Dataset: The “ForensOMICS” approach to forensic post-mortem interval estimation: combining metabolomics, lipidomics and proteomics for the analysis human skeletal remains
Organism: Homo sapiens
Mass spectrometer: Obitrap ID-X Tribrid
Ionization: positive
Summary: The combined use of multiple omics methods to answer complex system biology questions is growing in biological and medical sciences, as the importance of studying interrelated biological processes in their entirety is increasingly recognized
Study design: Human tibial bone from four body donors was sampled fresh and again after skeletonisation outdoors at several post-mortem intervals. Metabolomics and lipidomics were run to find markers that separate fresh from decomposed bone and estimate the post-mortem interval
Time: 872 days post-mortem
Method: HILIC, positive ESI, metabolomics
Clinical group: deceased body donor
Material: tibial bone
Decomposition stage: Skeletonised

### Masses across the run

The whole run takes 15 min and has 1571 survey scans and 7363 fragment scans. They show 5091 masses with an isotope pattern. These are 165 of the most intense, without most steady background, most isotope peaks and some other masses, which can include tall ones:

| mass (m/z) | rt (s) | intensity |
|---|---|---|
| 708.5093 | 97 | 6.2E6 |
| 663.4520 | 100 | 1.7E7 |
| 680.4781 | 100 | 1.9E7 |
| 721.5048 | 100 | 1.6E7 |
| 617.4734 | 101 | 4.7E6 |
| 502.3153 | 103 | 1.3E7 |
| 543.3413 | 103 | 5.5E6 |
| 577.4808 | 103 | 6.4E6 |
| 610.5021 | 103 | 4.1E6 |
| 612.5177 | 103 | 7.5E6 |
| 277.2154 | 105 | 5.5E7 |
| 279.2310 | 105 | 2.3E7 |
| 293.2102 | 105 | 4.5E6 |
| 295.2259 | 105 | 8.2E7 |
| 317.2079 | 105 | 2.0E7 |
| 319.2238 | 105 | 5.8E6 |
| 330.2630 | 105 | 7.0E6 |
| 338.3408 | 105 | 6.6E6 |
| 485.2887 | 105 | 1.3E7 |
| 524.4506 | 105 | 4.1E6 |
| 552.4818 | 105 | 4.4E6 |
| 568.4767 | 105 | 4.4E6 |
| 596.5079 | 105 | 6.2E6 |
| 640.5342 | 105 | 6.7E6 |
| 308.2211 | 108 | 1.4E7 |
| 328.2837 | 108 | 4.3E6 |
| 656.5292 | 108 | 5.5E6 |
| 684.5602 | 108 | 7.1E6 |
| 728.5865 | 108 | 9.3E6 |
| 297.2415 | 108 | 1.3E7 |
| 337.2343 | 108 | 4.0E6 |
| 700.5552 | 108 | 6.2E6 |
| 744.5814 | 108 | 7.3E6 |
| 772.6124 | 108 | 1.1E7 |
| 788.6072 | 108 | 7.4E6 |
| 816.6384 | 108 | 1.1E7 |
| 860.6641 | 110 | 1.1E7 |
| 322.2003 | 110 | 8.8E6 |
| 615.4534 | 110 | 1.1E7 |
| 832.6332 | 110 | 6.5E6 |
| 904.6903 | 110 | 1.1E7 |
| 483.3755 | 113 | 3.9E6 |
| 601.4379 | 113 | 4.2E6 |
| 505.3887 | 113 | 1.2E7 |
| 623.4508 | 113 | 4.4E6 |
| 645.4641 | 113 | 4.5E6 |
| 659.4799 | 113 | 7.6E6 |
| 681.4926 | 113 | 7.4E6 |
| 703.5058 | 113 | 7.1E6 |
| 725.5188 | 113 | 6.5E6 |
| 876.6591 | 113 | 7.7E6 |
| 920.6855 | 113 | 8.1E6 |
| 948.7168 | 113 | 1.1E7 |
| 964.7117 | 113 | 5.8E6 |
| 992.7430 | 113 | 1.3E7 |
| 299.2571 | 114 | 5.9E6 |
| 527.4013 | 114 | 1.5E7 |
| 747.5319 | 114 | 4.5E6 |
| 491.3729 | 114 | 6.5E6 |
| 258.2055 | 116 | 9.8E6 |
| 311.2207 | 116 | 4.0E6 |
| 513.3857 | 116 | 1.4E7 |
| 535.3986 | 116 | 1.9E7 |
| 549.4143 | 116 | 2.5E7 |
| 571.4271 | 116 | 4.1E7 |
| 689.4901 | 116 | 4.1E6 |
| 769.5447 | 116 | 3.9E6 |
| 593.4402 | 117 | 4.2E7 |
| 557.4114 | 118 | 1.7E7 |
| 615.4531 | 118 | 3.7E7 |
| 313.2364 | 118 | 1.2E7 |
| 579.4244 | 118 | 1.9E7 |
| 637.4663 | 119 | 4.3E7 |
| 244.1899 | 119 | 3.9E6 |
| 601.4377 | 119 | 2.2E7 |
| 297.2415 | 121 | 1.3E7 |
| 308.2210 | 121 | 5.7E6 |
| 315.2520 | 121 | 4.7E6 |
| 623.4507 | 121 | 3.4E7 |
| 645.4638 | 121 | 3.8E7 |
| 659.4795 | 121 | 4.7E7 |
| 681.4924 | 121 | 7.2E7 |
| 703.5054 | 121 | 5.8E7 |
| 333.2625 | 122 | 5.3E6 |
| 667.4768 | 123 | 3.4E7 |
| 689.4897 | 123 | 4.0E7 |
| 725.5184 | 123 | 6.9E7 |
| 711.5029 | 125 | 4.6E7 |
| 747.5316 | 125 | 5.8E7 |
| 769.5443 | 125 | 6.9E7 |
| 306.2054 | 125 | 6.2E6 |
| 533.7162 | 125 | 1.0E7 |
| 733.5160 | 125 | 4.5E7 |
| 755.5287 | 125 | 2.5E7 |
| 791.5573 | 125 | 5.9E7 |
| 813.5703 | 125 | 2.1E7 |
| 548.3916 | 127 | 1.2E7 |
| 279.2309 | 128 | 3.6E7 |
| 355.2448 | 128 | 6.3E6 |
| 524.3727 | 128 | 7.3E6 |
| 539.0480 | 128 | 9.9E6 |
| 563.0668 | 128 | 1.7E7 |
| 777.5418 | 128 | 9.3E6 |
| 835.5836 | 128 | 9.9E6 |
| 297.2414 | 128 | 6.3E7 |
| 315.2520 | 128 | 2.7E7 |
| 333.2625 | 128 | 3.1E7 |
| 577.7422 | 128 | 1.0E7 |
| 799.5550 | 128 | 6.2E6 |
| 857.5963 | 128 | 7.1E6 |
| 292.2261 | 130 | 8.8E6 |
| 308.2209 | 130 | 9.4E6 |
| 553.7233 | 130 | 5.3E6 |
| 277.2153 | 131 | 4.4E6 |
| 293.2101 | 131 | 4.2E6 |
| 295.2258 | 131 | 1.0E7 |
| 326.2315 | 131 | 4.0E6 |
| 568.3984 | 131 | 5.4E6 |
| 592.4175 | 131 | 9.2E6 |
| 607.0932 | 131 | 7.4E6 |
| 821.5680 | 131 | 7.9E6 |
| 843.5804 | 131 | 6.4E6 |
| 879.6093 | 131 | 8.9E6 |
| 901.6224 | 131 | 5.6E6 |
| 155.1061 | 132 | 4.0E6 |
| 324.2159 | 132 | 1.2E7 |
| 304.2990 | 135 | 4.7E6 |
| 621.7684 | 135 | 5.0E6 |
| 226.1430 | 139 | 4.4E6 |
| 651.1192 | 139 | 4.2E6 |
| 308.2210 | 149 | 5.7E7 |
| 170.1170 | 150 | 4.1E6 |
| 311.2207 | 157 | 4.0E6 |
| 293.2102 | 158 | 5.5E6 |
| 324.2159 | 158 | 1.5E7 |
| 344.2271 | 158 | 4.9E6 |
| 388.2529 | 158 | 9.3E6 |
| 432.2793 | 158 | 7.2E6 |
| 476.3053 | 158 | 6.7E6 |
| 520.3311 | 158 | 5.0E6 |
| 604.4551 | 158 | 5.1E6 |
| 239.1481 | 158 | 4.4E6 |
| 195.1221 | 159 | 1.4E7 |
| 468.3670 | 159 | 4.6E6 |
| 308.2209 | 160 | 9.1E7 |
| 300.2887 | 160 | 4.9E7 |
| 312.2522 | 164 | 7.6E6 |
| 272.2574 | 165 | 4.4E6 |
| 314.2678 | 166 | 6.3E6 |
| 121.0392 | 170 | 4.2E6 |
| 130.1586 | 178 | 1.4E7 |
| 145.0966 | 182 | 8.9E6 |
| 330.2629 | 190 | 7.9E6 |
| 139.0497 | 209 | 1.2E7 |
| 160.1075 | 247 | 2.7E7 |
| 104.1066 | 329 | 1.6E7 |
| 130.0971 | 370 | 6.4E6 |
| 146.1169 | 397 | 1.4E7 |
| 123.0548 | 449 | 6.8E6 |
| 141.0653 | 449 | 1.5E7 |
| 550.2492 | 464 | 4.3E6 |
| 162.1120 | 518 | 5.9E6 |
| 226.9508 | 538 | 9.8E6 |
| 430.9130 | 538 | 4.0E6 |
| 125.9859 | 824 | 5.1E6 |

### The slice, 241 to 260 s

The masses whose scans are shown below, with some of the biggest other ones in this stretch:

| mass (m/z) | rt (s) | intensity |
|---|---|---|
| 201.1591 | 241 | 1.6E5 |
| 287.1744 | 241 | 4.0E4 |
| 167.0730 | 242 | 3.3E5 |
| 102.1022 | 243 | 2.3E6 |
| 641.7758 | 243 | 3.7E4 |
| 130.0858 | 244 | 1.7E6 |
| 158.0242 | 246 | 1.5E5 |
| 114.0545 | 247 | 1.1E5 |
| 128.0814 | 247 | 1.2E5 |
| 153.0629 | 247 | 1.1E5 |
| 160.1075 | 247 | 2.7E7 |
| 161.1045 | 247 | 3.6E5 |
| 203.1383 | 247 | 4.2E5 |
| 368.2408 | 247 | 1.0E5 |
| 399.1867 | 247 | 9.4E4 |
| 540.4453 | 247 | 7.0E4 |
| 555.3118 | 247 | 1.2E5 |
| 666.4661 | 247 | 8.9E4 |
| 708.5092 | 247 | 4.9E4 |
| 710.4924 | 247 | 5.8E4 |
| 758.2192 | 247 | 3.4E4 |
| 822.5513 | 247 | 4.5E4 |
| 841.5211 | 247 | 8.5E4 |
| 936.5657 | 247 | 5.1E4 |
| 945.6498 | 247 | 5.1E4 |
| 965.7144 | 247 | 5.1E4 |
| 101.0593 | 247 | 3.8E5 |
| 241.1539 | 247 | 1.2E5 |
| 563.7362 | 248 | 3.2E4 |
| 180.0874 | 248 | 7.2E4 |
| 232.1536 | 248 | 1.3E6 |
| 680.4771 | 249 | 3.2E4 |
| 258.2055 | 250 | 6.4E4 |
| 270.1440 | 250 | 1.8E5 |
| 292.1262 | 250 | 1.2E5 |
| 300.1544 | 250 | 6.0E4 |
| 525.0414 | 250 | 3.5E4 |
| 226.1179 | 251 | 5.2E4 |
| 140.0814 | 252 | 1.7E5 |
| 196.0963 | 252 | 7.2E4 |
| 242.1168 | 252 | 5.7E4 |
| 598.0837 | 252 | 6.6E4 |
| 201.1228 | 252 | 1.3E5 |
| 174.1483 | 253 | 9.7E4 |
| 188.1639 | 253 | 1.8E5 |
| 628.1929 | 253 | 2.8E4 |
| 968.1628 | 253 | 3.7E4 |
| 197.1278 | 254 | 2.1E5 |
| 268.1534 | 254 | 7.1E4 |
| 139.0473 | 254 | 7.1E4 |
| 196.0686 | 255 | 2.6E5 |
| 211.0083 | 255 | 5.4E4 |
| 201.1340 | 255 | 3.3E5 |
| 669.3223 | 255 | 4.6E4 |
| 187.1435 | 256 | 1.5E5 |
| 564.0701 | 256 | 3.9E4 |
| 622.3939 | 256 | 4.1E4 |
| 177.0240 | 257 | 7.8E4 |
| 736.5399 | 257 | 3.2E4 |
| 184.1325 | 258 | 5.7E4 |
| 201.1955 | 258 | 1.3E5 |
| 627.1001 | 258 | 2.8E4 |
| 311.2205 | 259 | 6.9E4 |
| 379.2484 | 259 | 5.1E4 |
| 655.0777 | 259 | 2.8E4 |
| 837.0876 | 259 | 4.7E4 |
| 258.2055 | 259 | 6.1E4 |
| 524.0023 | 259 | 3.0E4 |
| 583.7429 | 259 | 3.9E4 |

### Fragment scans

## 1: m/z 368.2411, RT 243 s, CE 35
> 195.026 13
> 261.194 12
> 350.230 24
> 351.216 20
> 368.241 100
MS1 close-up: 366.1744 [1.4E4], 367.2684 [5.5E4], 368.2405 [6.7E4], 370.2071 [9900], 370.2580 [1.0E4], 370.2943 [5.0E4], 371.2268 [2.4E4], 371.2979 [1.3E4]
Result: Ion formula probably C20H34NO5+. This scan alone may not settle the call.

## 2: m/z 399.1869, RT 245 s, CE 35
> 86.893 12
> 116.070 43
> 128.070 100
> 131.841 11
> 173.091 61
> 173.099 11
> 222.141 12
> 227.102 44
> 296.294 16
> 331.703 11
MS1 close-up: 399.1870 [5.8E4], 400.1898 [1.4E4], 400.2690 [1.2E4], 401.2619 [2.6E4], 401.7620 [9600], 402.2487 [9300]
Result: C17H27N4O7+; most likely C17H26N4O7 as [M+H]+. No structure assigned. Likely class: Polypeptides.
Annotated peaks:
  227.102 C10H15N2O4+
  173.091 C7H13N2O3+
  128.070 C6H10NO2+
  116.070 C5H10NO2+

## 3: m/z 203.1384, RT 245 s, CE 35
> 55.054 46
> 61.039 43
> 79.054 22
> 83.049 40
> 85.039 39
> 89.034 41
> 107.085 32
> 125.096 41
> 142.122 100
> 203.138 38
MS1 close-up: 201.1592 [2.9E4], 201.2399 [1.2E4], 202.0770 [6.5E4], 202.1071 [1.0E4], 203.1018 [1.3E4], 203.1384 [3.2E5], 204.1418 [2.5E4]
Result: C9H19N2O3+; most likely C9H18N2O3 as [M+H]+. No structure assigned.
Annotated peaks:
  203.138 precursor
  142.122 C8H16NO+
  125.096 C8H13O+
  107.085 C8H11+
  89.034 C2H5N2O2+
  85.039 C3H5N2O+
  83.049 C5H7O+
  79.054 C6H7+
  55.054 C4H7+

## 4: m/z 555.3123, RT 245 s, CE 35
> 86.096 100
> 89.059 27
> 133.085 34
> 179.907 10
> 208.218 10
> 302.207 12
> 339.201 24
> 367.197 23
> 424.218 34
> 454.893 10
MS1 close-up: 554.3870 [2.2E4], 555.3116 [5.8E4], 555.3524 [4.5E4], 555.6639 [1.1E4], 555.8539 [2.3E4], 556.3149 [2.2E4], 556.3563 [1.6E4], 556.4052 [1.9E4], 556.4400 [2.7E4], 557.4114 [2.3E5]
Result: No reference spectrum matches. Formula: undetermined. The spectrum may be mixed.

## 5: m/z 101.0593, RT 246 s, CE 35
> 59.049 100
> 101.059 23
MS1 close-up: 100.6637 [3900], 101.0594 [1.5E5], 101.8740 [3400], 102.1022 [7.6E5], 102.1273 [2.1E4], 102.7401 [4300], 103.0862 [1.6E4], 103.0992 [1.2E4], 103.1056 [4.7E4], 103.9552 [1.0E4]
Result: C5H9O2+; most likely C5H8O2 as [M+H]+. No structure assigned. This scan alone may not settle the call.
Annotated peaks:
  101.059 precursor
  59.049 C3H7O+
Chance of each structure for C5H8O2 [M+H]+:
  31% CCC(=O)C(C)=O
  5% Allyl acetate, C=CCOC(C)=O
  3% 2,2-dimethyl-4-methylidene-1,3-dioxetane, C=C1OC(C)(C)O1
  61% other

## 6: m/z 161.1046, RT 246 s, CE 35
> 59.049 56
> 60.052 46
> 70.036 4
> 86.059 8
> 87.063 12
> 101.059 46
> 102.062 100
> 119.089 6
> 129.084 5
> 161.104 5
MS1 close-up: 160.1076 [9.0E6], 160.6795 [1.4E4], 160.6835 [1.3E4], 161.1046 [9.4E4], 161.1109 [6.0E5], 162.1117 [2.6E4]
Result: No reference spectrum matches. Formula: undetermined. The spectrum may be mixed.

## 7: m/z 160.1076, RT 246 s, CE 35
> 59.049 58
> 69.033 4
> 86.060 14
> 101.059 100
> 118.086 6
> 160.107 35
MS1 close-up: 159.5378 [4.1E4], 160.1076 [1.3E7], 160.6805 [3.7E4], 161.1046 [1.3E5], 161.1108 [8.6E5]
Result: C6H14N3O2+; most likely C6H13N3O2 as [M+H]+. No structure assigned. Likely class: Carboxylic acids and derivatives.
Annotated peaks:
  160.107 precursor
  118.086 C5H12NO2+
  101.059 C5H9O2+
  86.060 C4H8NO+
  69.033 C4H5O+
  59.049 C3H7O+
Chance of each structure for C6H13N3O2 [M+H]+:
  49% Guanidinobutyric acid methyl ester, COC(=O)CCCNC(=N)N
  51% other

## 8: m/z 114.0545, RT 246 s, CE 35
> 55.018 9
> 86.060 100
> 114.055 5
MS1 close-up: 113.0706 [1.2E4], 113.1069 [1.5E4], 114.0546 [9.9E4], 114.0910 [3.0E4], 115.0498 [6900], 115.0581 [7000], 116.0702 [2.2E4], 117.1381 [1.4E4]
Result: The ion is C5H8NO2+.
Annotated peaks:
  114.055 precursor
  86.060 C4H8NO+
  55.018 C3H3O+
Chance of each structure:
  22% 5-aminolevulinic acid, NCC(=O)CCC(=O)O as [M+H-H2O]+
  8% N=C1CCCC(=O)O1 as [M+H]+ (in silico)
  7% Glutarimide, O=C1CCCC(=O)N1 as [M+H]+
  63% other

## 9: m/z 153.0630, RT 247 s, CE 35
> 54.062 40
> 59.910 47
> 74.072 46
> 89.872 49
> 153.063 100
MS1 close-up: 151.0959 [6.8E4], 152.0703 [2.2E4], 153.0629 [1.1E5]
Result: The ion is C5H10N2NaO2+. Another ion of the same compound would help confirm this.

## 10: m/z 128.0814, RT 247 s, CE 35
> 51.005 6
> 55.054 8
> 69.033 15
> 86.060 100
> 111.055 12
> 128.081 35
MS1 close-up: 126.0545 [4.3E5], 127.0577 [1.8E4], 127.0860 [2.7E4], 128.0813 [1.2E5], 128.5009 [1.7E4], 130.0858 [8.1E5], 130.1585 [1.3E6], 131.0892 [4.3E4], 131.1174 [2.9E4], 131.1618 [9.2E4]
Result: The ion is C5H10N3O+.
Annotated peaks:
  128.081 precursor
  111.055 C5H7N2O+
  86.060 C4H8NO+
  69.033 C4H5O+
  55.054 C4H7+

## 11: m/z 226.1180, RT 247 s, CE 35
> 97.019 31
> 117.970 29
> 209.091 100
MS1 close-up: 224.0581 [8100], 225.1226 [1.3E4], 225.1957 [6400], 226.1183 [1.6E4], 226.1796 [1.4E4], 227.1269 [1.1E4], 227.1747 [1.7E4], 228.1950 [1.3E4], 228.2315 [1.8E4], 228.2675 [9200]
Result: Ion formula probably C10H16N3O3+.
Annotated peaks:
  209.091 C10H13N2O3+

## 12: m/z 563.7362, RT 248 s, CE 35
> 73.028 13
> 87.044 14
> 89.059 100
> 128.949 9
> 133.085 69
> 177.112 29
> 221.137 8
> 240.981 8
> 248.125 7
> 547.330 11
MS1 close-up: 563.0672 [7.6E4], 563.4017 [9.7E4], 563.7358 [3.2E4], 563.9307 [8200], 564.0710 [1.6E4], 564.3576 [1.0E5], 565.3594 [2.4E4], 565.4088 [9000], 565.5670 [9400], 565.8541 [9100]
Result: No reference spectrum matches. Formula: undetermined. The spectrum may be mixed.

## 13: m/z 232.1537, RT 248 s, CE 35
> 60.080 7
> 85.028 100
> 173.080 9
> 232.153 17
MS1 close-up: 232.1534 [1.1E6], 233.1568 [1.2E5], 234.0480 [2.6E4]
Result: CAR 4:0, C11H22NO4, [M]+ (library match). (acylcarnitine).
Annotated peaks:
  232.153 precursor
  173.080 C8H13O4+
  85.028 C4H5O2+
  60.080 C3H10N+

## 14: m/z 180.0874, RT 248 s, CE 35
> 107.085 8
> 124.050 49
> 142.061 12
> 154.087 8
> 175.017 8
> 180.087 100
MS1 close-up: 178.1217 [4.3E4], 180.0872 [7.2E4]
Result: C7H10N5O+; most likely C7H9N5O as [M+H]+. No structure assigned.
Annotated peaks:
  180.087 precursor
  124.050 C5H6N3O+
Chance of each structure for C7H9N5O [M+H]+:
  20% 2-imino-1,3-dimethyl-7H-purin-6-one, Cn1c(=O)c2[nH]cnc2n(C)c1=N
  5% 7-methyl-2-(methylamino)-1H-purin-6-one, CNc1nc2ncn(C)c2c(=O)[nH]1
  75% other

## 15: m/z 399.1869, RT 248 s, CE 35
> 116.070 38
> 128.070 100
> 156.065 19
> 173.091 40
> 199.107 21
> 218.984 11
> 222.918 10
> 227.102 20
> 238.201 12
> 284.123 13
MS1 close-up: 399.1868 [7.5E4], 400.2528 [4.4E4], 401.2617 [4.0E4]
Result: C17H27N4O7+; most likely C17H26N4O7 as [M+H]+. No structure assigned. Likely class: Polypeptides.
Annotated peaks:
  284.123 C12H18N3O5+
  227.102 C10H15N2O4+
  199.107 C9H15N2O3+
  173.091 C7H13N2O3+
  156.065 C7H10NO3+
  128.070 C6H10NO2+
  116.070 C5H10NO2+

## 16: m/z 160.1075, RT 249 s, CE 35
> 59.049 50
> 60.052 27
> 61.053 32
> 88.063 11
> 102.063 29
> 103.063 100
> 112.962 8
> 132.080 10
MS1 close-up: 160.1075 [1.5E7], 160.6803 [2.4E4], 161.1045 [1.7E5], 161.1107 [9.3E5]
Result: C6H14N3O2+; most likely C6H13N3O2 as [M+H]+. No structure assigned.

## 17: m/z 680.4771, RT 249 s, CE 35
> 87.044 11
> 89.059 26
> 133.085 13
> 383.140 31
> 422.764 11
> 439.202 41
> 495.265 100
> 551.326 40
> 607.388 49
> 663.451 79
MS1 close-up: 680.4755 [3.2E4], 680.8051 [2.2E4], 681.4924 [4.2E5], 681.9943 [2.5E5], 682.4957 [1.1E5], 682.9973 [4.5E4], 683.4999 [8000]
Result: C42H67NO4P+; most likely C42H63O4P as [M+NH4]+. No structure assigned. Likely class: Organic phosphoric acids and derivatives.
Annotated peaks:
  663.451 C42H64O4P+
  607.388 C38H56O4P+
  551.326 C34H48O4P+
  495.265 C30H40O4P+
  439.202 C26H32O4P+

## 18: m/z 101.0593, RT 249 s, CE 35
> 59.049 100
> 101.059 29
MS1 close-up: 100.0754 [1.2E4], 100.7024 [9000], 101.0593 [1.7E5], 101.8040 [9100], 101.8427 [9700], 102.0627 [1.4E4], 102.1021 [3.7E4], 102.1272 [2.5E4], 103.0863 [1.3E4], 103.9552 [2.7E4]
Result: Elutes with scan 7, which has this ion among its fragments, so it may be a piece broken off in the ion source. From this scan alone: C5H9O2+; most likely C5H8O2 as [M+H]+. No structure assigned.
Annotated peaks:
  101.059 precursor
  59.049 C3H7O+
Chance of each structure for C5H8O2 [M+H]+:
  18% CCC(=O)C(C)=O
  6% Allyl acetate, C=CCOC(C)=O
  76% other

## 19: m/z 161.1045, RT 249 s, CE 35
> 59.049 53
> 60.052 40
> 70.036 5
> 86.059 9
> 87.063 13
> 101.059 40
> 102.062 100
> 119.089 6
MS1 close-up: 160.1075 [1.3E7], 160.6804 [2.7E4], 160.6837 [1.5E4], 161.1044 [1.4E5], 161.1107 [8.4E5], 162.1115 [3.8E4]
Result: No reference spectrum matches. Formula: undetermined. The spectrum may be mixed.

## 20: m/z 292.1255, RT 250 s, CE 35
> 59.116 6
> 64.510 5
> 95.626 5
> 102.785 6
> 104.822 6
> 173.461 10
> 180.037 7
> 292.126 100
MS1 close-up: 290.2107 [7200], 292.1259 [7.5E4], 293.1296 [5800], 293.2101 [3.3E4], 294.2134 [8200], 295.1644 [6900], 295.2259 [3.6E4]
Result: Ion formula probably C12H19N3NaO4+. This scan alone may not settle the call.

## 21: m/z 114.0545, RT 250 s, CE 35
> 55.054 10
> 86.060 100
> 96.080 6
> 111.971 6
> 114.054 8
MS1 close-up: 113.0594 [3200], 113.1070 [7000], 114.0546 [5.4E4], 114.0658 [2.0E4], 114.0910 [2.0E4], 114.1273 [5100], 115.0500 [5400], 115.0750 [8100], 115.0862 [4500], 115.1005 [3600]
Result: C5H8NO2+; most likely C5H7NO2 as [M+H]+. No structure assigned.
Annotated peaks:
  114.054 precursor
  86.060 C4H8NO+
  55.054 C4H7+

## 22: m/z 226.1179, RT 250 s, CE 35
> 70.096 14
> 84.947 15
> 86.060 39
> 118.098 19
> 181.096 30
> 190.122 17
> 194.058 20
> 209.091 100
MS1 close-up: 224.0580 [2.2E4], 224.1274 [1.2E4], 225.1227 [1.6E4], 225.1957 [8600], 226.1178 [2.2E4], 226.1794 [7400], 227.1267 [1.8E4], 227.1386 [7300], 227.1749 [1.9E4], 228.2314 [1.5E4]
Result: C10H16N3O3+; most likely C10H15N3O3 as [M+H]+. No structure assigned.
Annotated peaks:
  209.091 C10H13N2O3+
  181.096 C9H13N2O2+
  86.060 C4H8NO+

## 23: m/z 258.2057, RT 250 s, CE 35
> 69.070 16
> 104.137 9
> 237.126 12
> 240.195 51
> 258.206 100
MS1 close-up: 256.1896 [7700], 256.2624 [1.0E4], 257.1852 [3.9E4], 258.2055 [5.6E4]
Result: Ion formula probably C14H28NO3+.
Annotated peaks:
  258.206 precursor
  240.195 C14H26NO2+
  69.070 C5H9+
Chance of each structure for C14H27NO3 [M+H]+:
  14% CC1NC(CCCCCCCC(=O)O)CCC1O
  86% other

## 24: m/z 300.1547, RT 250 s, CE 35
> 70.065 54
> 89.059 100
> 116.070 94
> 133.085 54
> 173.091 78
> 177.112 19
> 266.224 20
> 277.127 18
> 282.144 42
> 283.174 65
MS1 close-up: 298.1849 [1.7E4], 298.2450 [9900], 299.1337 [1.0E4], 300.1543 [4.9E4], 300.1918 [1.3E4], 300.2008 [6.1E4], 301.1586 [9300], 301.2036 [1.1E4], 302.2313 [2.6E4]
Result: C13H22N3O5+; most likely C13H21N3O5 as [M+H]+. No structure assigned. Likely class: Carboxylic acids and derivatives.
Annotated peaks:
  282.144 C13H20N3O4+
  177.112 C8H17O4+
  173.091 C7H13N2O3+
  133.085 C6H13O3+
  116.070 C5H10NO2+
  89.059 C4H9O2+
  70.065 C4H8N+
Chance of each structure for C13H21N3O5 [M+H]+:
  17% CC(C)C(NC=O)C(=O)NCC(=O)N1CCCC1C(=O)O (in silico)
  83% other

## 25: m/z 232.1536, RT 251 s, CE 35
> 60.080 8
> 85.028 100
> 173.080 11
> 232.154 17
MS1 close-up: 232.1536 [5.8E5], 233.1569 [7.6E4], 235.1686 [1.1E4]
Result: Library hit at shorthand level: CAR 4:0 | C11H22NO4 | [M]+. Class: acylcarnitine.
Annotated peaks:
  232.154 precursor
  173.080 C8H13O4+
  85.028 C4H5O2+
  60.080 C3H10N+

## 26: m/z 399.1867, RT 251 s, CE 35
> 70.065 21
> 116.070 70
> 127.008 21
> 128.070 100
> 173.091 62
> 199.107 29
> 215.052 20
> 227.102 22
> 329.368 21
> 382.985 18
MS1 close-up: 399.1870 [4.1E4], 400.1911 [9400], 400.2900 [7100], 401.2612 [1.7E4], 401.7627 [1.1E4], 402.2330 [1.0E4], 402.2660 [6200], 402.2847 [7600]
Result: C17H27N4O7+; most likely C17H26N4O7 as [M+H]+. No structure assigned. Likely class: Polypeptides.
Annotated peaks:
  227.102 C10H15N2O4+
  215.052 C7H9N3O5+•
  199.107 C9H15N2O3+
  173.091 C7H13N2O3+
  128.070 C6H10NO2+
  116.070 C5H10NO2+
  70.065 C4H8N+

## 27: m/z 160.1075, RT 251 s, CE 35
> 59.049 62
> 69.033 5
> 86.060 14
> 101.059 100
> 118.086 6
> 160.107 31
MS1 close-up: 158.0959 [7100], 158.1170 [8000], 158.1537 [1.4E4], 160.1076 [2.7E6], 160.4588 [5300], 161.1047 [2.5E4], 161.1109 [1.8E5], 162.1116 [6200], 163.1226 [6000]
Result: C6H14N3O2+; most likely C6H13N3O2 as [M+H]+. No structure assigned. Likely class: Carboxylic acids and derivatives.
Annotated peaks:
  160.107 precursor
  118.086 C5H12NO2+
  101.059 C5H9O2+
  86.060 C4H8NO+
  69.033 C4H5O+
  59.049 C3H7O+
Chance of each structure for C6H13N3O2 [M+H]+:
  49% Guanidinobutyric acid methyl ester, COC(=O)CCCNC(=N)N
  51% other

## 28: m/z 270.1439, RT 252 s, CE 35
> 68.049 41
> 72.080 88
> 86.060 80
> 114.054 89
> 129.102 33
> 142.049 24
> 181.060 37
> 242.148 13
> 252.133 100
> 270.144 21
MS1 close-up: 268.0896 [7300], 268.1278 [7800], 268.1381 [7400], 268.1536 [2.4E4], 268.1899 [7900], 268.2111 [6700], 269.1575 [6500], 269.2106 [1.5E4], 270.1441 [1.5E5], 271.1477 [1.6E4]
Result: C12H20N3O4+; most likely C12H19N3O4 as [M+H]+. No structure assigned. Likely class: Carboxylic acids and derivatives.
Annotated peaks:
  270.144 precursor
  252.133 C12H18N3O3+
  242.148 C11H20N3O3+
  181.060 C8H9N2O3+
  142.049 C6H8NO3+
  129.102 C6H13N2O+
  114.054 C5H8NO2+
  86.060 C4H8NO+
  72.080 C4H10N+
  68.049 C4H6N+

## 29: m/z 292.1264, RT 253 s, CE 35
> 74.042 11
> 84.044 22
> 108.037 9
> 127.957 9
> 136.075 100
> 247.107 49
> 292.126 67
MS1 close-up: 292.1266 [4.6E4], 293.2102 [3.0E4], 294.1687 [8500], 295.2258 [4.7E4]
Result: Appears at about the same time as scan 28, and together they fit one molecule, C12H19N3O4, as [M+H]+ there and [M+Na]+ here. So this ion is probably C12H19N3NaO4+.
Annotated peaks:
  292.126 precursor
  136.075 C8H10NO+
  84.044 C4H6NO+

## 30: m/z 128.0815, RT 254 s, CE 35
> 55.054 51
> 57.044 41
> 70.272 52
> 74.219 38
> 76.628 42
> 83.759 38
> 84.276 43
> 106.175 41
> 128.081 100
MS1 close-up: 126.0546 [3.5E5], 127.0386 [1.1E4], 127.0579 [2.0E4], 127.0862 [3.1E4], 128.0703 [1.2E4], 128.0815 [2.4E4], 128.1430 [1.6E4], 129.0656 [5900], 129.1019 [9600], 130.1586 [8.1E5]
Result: The ion is C5H10N3O+. This scan alone may not settle the call. Some main peaks are unassigned, so the spectrum may be mixed. The spectrum may be mixed.

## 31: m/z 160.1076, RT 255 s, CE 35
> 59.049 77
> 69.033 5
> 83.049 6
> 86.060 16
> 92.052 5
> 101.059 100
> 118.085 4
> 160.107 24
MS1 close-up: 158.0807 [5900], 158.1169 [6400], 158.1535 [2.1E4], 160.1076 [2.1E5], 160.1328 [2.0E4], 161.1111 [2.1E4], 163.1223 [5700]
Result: C6H14N3O2+; most likely C6H13N3O2 as [M+H]+. No structure assigned. Likely class: Carboxylic acids and derivatives.
Annotated peaks:
  160.107 precursor
  118.085 C5H12NO2+
  101.059 C5H9O2+
  86.060 C4H8NO+
  83.049 C5H7O+
  69.033 C4H5O+
  59.049 C3H7O+
Chance of each structure for C6H13N3O2 [M+H]+:
  49% Guanidinobutyric acid methyl ester, COC(=O)CCCNC(=N)N
  51% other

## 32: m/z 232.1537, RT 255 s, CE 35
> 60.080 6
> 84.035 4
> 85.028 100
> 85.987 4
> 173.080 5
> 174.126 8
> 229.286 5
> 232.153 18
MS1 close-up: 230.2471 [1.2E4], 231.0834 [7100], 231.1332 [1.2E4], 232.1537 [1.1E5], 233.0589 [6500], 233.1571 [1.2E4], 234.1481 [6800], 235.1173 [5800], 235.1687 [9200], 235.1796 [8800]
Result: Level 3: CAR 4:0 | C11H21NO4 | [M+H]+. Branching and the place of the chain on the backbone are not determined.
Annotated peaks:
  232.153 precursor
  173.080 C8H13O4+
  85.987 C2NO3+
  85.028 C4H5O2+
  60.080 C3H10N+

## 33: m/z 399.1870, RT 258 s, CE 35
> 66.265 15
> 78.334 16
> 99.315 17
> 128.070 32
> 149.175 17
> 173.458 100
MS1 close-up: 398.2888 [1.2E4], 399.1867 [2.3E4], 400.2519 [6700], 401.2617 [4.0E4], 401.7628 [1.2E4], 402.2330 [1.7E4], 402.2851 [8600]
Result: Ion formula probably C17H27N4O7+. This scan alone may not settle the call. Some main peaks are unassigned, so the spectrum may be mixed.

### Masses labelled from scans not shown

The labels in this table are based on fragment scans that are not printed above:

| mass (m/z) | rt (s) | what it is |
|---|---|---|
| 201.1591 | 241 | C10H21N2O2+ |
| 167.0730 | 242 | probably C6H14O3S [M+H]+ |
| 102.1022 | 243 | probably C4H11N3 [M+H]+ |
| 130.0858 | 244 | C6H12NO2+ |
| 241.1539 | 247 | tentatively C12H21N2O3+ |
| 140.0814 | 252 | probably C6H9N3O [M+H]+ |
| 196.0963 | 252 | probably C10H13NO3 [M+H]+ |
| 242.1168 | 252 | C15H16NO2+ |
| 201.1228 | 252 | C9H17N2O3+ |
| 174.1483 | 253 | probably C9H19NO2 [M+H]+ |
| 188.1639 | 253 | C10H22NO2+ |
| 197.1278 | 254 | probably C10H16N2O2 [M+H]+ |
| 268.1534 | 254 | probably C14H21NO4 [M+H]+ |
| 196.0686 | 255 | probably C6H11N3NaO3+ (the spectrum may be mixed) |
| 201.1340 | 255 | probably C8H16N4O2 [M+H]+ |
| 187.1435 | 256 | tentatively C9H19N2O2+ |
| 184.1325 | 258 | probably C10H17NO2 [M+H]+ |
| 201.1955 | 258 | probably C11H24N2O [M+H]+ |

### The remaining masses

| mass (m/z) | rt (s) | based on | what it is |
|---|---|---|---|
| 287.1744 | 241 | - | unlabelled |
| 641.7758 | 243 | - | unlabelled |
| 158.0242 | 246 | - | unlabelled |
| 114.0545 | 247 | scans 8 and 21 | probably C5H7NO2 [M+H]+ |
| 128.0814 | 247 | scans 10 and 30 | C5H10N3O+ |
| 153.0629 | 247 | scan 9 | probably C5H10N2NaO2+ |
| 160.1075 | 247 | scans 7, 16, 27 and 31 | probably C6H13N3O2 [M+H]+ |
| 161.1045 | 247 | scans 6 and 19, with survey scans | probably an isotope peak of 160.1075 |
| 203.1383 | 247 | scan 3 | probably C9H18N2O3 [M+H]+ |
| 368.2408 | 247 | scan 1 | tentatively C20H34NO5+ |
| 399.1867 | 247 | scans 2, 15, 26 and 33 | probably C17H26N4O7 [M+H]+ |
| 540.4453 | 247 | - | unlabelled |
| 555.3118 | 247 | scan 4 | unlabelled |
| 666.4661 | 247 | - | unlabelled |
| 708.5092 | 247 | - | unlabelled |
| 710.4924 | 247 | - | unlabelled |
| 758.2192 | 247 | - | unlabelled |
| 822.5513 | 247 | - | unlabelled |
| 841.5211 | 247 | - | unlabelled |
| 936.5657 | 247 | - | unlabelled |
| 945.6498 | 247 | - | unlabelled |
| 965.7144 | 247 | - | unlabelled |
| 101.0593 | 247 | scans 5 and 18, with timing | C5H9O2+, probably an in-source fragment of the molecule that gives 160.1075 (C6H13N3O2) |
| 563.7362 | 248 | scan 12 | unlabelled |
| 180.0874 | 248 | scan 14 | probably C7H9N5O [M+H]+ |
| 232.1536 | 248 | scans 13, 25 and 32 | putatively CAR 4:0, C11H22NO4 [M]+ |
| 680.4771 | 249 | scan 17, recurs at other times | probably C42H63O4P [M+NH4]+ (perhaps background, or a peak's tail) |
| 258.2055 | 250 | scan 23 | tentatively C14H28NO3+ |
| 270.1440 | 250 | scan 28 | probably C12H19N3O4 [M+H]+ |
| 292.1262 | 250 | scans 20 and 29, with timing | probably [M+Na]+ of the molecule that gives 270.1440 (C12H19N3O4) |
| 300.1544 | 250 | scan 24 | probably C13H21N3O5 [M+H]+ |
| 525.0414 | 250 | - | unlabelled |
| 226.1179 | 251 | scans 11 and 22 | probably C10H15N3O3 [M+H]+ |
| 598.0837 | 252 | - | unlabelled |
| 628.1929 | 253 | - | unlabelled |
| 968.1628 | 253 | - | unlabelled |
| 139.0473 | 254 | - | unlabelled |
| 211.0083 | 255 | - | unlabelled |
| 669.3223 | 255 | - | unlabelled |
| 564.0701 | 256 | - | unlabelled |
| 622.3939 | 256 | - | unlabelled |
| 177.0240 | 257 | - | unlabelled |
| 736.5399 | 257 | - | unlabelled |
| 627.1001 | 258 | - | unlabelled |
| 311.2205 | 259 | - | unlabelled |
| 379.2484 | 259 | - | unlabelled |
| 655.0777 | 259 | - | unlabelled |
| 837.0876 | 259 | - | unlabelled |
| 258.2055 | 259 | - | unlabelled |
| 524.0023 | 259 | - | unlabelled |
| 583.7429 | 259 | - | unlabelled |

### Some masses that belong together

- At 247 s, 2 masses probably come from one molecule, C6H13N3O2: 160.1075 [M+H]+ and 101.0593 fragment.
- At 250 s, 2 masses probably come from one molecule, C12H19N3O4: 270.1440 [M+H]+ and 292.1262 [M+Na]+.